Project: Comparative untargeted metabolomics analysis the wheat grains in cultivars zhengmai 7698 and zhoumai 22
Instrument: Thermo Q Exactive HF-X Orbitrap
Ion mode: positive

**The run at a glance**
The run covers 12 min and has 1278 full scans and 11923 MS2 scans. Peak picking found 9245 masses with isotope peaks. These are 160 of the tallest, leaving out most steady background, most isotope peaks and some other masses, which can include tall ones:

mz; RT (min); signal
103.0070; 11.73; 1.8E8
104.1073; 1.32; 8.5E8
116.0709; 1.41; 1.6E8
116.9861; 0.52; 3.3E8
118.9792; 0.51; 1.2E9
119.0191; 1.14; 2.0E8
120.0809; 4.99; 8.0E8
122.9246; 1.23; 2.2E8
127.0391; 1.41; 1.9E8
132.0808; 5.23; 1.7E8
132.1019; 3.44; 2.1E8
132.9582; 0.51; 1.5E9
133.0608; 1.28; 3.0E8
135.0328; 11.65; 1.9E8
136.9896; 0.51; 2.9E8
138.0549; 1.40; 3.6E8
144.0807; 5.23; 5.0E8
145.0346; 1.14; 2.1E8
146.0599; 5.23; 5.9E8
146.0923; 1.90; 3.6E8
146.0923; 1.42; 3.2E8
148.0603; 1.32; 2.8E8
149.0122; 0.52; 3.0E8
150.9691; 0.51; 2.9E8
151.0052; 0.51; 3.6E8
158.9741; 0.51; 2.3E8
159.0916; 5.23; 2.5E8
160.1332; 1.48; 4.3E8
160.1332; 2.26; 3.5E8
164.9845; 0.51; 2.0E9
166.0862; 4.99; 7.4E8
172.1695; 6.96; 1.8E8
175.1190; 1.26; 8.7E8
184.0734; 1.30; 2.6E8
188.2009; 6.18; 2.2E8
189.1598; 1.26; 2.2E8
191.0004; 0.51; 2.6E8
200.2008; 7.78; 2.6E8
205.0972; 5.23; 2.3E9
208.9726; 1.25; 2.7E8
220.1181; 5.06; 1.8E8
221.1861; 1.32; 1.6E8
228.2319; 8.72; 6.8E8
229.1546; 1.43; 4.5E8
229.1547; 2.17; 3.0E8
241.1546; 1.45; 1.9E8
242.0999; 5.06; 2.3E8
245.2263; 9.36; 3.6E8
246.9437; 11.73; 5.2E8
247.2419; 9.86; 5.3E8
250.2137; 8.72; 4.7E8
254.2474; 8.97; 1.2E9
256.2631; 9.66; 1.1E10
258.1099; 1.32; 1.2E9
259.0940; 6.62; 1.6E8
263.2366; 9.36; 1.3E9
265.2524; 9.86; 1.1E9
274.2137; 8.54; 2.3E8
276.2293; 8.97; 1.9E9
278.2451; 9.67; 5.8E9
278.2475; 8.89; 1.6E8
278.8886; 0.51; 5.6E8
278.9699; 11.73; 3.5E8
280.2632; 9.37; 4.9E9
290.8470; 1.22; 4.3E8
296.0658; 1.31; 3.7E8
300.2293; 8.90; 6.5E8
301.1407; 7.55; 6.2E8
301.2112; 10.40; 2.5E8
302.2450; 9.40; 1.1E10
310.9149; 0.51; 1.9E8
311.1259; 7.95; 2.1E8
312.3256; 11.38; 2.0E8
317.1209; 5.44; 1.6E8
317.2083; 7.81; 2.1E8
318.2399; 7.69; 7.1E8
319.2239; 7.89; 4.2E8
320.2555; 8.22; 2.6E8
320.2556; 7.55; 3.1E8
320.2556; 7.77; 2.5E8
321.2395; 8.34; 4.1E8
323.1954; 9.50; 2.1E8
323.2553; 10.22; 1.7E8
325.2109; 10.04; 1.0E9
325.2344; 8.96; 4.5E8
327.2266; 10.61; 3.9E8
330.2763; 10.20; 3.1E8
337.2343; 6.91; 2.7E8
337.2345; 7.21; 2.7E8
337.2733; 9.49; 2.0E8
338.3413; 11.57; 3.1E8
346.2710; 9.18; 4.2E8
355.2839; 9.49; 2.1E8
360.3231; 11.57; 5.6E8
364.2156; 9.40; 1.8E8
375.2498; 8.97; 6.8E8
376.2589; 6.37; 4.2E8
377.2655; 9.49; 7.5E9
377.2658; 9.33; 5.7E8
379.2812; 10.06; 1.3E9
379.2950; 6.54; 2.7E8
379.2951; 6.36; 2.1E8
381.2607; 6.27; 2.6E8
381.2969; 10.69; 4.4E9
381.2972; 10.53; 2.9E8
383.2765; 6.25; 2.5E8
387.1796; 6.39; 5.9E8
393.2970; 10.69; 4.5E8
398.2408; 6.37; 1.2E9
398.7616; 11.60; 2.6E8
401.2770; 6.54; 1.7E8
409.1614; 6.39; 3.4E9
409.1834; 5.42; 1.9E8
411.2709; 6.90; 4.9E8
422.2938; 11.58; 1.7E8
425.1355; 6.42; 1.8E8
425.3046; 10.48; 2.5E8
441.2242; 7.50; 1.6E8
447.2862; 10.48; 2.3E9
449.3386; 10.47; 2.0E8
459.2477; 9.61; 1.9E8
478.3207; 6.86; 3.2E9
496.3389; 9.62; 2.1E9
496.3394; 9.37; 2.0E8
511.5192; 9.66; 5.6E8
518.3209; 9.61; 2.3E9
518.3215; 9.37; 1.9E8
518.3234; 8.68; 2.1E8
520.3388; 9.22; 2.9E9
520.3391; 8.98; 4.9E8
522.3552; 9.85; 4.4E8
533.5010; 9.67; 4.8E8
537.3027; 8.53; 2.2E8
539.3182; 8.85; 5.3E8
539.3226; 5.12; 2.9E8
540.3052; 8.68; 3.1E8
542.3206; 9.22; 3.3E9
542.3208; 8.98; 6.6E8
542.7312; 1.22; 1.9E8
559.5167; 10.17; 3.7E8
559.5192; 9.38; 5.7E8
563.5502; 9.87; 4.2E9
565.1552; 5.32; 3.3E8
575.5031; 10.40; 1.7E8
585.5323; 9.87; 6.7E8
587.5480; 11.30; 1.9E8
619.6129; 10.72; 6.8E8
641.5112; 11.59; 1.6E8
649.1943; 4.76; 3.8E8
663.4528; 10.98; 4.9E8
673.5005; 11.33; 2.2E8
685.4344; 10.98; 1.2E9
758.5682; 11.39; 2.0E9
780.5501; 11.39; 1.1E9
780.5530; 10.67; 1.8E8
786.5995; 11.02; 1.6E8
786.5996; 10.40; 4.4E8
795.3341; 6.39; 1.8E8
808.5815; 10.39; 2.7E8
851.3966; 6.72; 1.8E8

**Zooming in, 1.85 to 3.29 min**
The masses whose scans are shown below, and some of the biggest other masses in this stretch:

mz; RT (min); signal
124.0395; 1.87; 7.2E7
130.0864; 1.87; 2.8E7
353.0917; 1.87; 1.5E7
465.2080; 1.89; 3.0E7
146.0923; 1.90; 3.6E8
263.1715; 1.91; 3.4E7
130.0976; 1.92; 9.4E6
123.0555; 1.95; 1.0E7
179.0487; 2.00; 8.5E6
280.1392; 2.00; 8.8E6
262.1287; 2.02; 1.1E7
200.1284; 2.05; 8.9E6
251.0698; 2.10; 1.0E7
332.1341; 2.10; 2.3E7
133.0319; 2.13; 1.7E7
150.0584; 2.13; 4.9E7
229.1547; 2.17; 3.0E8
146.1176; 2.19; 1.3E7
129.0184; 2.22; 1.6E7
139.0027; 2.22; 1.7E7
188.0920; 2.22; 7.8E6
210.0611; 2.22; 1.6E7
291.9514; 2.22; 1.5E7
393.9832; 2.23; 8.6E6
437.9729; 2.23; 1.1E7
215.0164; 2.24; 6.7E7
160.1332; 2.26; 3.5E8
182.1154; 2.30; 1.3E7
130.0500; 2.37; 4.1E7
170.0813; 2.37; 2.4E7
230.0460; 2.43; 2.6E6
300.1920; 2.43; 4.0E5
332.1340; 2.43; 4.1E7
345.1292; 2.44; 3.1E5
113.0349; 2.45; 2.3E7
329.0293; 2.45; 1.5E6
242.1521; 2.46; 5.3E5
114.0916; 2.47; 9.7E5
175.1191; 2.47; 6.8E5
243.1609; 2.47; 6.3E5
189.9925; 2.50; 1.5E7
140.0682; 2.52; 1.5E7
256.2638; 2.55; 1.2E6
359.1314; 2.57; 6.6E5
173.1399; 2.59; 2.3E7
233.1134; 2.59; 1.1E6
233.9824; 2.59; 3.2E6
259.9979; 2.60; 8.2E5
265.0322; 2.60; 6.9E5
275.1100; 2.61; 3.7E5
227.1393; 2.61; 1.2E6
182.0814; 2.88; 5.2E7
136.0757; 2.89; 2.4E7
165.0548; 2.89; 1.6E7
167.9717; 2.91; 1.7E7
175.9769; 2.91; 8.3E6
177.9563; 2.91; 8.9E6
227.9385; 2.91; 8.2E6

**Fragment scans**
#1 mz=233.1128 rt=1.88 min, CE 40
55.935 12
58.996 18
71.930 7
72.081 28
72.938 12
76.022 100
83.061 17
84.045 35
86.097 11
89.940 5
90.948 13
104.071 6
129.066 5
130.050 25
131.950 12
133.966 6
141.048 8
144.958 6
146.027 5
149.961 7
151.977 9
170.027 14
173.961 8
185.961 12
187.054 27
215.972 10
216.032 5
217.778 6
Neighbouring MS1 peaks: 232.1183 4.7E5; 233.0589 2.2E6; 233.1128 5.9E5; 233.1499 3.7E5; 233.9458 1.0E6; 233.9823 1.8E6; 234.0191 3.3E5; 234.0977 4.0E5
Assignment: Best ion formula, uncertain: C9H17N2O5+. The call may need more than this one scan. Some main peaks are unassigned, so the spectrum may be mixed. The spectrum may be mixed.

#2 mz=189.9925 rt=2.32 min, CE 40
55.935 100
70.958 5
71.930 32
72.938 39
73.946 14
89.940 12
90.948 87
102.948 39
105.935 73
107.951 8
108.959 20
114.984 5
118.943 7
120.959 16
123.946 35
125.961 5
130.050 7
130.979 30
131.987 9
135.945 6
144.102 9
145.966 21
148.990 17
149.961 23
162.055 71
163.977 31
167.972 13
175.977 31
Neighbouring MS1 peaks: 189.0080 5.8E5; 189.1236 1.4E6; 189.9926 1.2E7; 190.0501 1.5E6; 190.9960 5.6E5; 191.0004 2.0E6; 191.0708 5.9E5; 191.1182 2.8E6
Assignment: Likely inorganic or metal-containing ion. Confidence 0.80.

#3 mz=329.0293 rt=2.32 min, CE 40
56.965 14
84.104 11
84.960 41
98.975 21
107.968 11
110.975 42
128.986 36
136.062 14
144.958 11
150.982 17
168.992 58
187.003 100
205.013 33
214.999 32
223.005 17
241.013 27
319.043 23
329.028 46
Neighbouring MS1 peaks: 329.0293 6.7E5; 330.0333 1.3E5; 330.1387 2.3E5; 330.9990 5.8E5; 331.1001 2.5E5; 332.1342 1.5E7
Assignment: Likely calcium adduct ion: CaC10H13N2O8+. Confidence 0.76.

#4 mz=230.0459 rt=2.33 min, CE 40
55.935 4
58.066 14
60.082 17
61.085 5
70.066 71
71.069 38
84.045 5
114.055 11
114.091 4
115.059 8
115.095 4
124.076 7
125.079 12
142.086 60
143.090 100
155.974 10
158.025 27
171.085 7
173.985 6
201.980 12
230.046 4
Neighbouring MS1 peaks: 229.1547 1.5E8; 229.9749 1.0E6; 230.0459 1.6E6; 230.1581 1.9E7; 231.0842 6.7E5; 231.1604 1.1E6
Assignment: Not annotated. The spectrum may be mixed.

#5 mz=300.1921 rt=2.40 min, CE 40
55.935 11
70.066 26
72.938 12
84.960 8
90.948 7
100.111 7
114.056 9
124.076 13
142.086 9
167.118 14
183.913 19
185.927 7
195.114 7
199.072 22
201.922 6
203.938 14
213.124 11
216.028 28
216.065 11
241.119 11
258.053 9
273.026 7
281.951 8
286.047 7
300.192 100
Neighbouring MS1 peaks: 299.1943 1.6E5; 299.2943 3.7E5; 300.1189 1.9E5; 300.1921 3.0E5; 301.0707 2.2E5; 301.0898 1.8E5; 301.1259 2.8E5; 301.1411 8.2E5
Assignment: Neutral losses: C3H9N to 241.119. Small ions: 167.118 C9H15N2O+, 114.056 C5H8NO2+, 70.066 C4H8N+. Often a marker: 70.066 (proline immonium); isomers are possible. The spectrum may be mixed.

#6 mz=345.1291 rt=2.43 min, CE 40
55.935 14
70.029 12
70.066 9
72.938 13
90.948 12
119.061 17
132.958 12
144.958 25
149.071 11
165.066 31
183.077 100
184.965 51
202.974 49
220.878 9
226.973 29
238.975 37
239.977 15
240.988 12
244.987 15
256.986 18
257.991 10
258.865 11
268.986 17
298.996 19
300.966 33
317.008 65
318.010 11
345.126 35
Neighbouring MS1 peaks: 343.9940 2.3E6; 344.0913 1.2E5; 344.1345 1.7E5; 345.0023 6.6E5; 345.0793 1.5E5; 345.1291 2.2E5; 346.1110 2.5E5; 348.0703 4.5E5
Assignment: Best ion formula, uncertain: C14H21N2O8+. Some main peaks are unassigned, so the spectrum may be mixed. The spectrum may be mixed.

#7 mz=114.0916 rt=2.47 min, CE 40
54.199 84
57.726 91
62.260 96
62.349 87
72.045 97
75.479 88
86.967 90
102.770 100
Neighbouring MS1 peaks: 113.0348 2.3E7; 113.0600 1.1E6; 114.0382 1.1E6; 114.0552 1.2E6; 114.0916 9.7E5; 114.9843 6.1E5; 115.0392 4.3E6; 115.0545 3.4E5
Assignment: The ion is C6H12NO+. Possibly formed in the source. Some main peaks are unassigned, so the spectrum may be mixed. The spectrum may be mixed.

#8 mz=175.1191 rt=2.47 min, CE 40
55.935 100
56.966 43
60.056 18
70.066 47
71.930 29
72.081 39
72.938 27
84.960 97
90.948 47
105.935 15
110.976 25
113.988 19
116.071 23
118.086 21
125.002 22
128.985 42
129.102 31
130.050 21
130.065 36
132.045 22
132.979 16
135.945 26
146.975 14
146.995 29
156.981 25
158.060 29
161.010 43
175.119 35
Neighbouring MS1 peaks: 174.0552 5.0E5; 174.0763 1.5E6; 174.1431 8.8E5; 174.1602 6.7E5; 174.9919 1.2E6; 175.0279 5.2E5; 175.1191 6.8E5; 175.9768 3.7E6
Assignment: Best ion formula, uncertain: C6H15N4O2+. Some main peaks are unassigned, so the spectrum may be mixed. The spectrum may be mixed.

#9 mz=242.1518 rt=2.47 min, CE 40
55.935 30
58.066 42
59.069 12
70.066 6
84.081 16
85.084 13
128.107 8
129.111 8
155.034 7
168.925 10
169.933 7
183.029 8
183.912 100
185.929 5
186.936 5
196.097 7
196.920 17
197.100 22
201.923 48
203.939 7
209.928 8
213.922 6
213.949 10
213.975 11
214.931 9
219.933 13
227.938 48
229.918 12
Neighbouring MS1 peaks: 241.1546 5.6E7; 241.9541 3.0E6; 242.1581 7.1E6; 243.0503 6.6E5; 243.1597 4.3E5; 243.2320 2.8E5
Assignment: Small ions: 84.081 C5H10N+, 70.066 C4H8N+, 58.066 C3H8N+. Often a marker: 84.081 (lysine or pipecolate immonium); isomers are possible. The spectrum may be mixed.

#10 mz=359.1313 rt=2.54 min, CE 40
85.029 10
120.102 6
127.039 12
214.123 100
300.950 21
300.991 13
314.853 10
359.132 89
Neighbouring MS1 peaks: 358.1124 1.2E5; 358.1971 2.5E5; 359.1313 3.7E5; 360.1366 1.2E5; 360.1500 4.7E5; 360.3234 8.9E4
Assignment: Small ions: 120.102 C5H14NO2+, 85.029 C4H5O2+.

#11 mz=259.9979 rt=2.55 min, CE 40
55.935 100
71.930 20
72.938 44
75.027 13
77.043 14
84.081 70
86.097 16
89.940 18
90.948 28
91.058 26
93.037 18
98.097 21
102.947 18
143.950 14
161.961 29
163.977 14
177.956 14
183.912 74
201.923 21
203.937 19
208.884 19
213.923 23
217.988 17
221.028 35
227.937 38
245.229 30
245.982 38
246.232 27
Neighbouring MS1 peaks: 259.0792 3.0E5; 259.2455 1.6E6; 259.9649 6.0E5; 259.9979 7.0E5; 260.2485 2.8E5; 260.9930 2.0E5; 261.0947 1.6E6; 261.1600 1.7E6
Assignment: Likely inorganic or metal-containing ion. Confidence 0.80. The spectrum may be mixed.

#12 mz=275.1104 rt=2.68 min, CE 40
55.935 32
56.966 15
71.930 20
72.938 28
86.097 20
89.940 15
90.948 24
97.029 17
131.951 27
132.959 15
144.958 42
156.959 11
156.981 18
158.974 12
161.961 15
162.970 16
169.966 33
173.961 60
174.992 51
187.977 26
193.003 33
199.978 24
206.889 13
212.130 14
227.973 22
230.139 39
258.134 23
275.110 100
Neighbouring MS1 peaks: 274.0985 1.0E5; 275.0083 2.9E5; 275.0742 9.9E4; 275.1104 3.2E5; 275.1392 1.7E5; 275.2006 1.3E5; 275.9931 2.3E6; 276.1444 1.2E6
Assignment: Small ions: 97.029 C5H5O2+, 86.097 C5H12N+. Often a marker: 86.097 (leucine or isoleucine immonium); isomers are possible. The spectrum may be mixed.

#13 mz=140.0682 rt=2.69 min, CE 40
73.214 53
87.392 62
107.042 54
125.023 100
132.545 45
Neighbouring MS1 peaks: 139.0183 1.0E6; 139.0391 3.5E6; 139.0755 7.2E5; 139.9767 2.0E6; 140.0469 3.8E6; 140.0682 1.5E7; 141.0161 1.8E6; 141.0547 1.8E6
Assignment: Best ion formula, uncertain: C5H11NNaO2+. Possibly formed in the source. Some main peaks are unassigned, so the spectrum may be mixed.

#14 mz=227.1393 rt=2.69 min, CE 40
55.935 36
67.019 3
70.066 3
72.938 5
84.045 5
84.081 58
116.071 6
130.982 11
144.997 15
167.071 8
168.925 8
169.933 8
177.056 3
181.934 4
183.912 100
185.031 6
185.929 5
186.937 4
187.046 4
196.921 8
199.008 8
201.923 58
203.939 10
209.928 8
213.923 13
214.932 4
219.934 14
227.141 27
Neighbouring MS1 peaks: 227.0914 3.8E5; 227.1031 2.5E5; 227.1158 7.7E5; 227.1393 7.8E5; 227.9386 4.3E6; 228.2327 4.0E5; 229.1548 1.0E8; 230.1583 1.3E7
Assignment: Best ion formula, uncertain: C11H19N2O3+. The call may need more than this one scan. Some main peaks are unassigned, so the spectrum may be mixed. The spectrum may be mixed.

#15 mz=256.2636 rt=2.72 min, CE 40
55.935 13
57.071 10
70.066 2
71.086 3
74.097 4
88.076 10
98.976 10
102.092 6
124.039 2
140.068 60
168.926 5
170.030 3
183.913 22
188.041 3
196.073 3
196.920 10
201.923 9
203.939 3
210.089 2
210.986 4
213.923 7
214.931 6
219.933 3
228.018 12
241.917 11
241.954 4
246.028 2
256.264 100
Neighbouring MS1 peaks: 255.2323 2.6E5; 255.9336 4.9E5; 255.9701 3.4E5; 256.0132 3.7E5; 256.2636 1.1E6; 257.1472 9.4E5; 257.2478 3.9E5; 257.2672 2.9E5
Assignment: C16H34NO+; most likely C16H33NO as [M+H]+. No structure assigned. Some main peaks are unassigned, so the spectrum may be mixed. The spectrum may be mixed.

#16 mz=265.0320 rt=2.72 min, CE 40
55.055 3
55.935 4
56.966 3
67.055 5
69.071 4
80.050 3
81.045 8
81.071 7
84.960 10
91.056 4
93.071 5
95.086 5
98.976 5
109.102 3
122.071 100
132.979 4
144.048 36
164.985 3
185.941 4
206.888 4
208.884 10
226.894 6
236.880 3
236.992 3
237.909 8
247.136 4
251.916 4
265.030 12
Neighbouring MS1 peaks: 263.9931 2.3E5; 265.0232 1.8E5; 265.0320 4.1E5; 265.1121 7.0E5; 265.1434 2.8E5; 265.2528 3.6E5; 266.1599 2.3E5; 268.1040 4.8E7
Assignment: The ion is C10H10NaO7+. This ion alone may not settle the call. The spectrum may be mixed.

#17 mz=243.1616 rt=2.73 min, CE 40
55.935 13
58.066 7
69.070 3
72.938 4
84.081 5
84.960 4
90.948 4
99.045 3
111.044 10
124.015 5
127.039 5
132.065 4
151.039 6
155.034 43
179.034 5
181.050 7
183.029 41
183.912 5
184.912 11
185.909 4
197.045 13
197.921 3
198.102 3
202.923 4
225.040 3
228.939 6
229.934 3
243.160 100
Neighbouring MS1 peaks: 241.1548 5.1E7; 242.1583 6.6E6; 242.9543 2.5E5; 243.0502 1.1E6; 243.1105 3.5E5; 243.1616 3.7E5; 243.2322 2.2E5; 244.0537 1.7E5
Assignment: Small ions: 99.045 C5H7O2+, 84.081 C5H10N+, 69.070 C5H9+, 58.066 C3H8N+. The spectrum may be mixed.

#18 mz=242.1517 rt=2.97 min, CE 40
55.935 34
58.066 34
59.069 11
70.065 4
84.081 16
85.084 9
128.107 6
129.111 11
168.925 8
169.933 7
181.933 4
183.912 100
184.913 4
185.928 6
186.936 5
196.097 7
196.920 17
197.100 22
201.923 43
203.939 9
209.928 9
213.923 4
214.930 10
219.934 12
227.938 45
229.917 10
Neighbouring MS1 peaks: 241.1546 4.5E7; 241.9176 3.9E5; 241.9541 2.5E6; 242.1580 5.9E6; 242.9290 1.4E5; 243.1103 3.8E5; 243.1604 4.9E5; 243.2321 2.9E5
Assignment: Small ions: 84.081 C5H10N+, 58.066 C3H8N+. Often a marker: 84.081 (lysine or pipecolate immonium); isomers are possible. The spectrum may be mixed.

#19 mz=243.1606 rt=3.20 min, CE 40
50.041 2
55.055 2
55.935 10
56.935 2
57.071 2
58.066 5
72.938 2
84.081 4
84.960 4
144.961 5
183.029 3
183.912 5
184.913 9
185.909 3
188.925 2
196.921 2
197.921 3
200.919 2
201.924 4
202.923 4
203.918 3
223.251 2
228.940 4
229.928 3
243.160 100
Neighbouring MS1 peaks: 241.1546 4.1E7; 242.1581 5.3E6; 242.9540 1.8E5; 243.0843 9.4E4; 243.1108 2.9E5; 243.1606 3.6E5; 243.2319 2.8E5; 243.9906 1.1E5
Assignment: Small ions: 84.081 C5H10N+, 58.066 C3H8N+, 57.071 C4H9+, 55.055 C4H7+. Often a marker: 84.081 (lysine or pipecolate immonium); isomers are possible. The spectrum may be mixed.

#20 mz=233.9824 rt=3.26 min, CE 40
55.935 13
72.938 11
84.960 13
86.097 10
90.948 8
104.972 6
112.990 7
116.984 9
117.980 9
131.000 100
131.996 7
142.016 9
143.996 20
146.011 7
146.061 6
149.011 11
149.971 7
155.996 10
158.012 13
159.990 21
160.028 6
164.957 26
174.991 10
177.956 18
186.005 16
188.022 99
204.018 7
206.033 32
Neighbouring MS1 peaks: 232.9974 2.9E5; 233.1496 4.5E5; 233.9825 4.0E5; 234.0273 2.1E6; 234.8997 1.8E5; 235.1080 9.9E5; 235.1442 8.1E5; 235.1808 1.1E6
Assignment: Likely inorganic or metal-containing ion. A better scan would help confirm this. Confidence 0.78. The spectrum may be mixed.

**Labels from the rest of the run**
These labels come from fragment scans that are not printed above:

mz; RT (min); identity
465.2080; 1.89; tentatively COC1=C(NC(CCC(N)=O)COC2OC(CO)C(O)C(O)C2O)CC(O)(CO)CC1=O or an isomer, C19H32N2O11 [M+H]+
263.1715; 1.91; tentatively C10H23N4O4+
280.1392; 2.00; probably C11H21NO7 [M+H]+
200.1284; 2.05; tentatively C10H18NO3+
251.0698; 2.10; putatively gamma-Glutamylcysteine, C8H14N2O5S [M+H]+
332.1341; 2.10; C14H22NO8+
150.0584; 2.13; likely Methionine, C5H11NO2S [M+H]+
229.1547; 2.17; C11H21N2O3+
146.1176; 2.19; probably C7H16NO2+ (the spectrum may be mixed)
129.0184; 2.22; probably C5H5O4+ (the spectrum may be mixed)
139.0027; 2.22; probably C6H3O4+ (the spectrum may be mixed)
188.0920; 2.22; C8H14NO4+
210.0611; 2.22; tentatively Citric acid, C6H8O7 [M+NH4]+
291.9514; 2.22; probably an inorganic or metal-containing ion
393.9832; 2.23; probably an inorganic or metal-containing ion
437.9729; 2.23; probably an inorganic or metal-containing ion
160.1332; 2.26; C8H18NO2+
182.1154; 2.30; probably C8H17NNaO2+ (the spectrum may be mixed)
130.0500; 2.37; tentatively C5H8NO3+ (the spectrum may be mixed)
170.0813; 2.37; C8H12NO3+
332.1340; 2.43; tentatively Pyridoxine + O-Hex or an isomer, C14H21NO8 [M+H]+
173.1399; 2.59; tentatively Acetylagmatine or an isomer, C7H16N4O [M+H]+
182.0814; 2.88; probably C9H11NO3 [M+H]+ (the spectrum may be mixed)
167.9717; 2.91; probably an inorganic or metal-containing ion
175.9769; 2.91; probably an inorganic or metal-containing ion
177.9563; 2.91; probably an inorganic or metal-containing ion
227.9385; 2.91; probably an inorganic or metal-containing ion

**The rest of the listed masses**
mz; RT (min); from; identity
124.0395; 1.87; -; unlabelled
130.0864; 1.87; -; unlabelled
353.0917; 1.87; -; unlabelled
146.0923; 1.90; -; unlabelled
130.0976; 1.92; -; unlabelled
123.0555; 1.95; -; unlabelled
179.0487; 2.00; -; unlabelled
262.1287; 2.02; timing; probably [M+H-H2O]+ of the molecule that gives 280.1392 (C11H21NO7)
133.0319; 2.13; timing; probably [M+H-NH3]+ of the molecule that gives 150.0584 (likely Methionine)
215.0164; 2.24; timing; probably [M+Na]+ of the molecule that gives 210.0611 (tentatively Citric acid)
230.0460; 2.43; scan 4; unlabelled
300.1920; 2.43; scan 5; unlabelled
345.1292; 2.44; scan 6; tentatively C14H21N2O8+ (the spectrum may be mixed)
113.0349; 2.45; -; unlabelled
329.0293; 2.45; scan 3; probably a calcium adduct ion
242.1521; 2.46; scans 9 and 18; unlabelled
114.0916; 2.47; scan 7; probably C6H12NO+ (the spectrum may be mixed)
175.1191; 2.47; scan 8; tentatively C6H15N4O2+ (the spectrum may be mixed)
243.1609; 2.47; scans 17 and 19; unlabelled
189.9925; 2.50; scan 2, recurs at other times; probably an inorganic or metal-containing ion (perhaps background, or a peak's tail)
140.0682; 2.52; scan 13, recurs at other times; tentatively C5H11NNaO2+ (the spectrum may be mixed) (perhaps background, or a peak's tail)
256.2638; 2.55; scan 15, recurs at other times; probably C16H33NO [M+H]+ (the spectrum may be mixed) (perhaps background, or a peak's tail)
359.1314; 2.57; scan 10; unlabelled
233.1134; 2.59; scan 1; tentatively C9H17N2O5+ (the spectrum may be mixed)
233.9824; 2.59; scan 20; probably an inorganic or metal-containing ion
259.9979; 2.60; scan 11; probably an inorganic or metal-containing ion
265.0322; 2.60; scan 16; probably C10H10NaO7+ (the spectrum may be mixed)
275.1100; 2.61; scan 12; unlabelled
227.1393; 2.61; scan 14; tentatively C11H19N2O3+ (the spectrum may be mixed)
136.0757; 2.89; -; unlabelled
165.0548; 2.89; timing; probably [M+H-NH3]+ of the molecule that gives 182.0814 (C9H11NO3)

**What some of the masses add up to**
- At 2.00 min, 2 masses probably come from one molecule, C11H21NO7: 280.1392 [M+H]+ and 262.1287 [M+H-H2O]+.
- At 2.13 min, 2 masses probably come from one molecule, likely Methionine (C5H11NO2S): 150.0584 [M+H]+ and 133.0319 [M+H-NH3]+.
- At 2.22 min, 2 masses probably come from one molecule, tentatively Citric acid (C6H8O7): 210.0611 [M+NH4]+ and 215.0164 [M+Na]+.
- At 2.88 min, 2 masses probably come from one molecule, C9H11NO3: 182.0814 [M+H]+ and 165.0548 [M+H-NH3]+.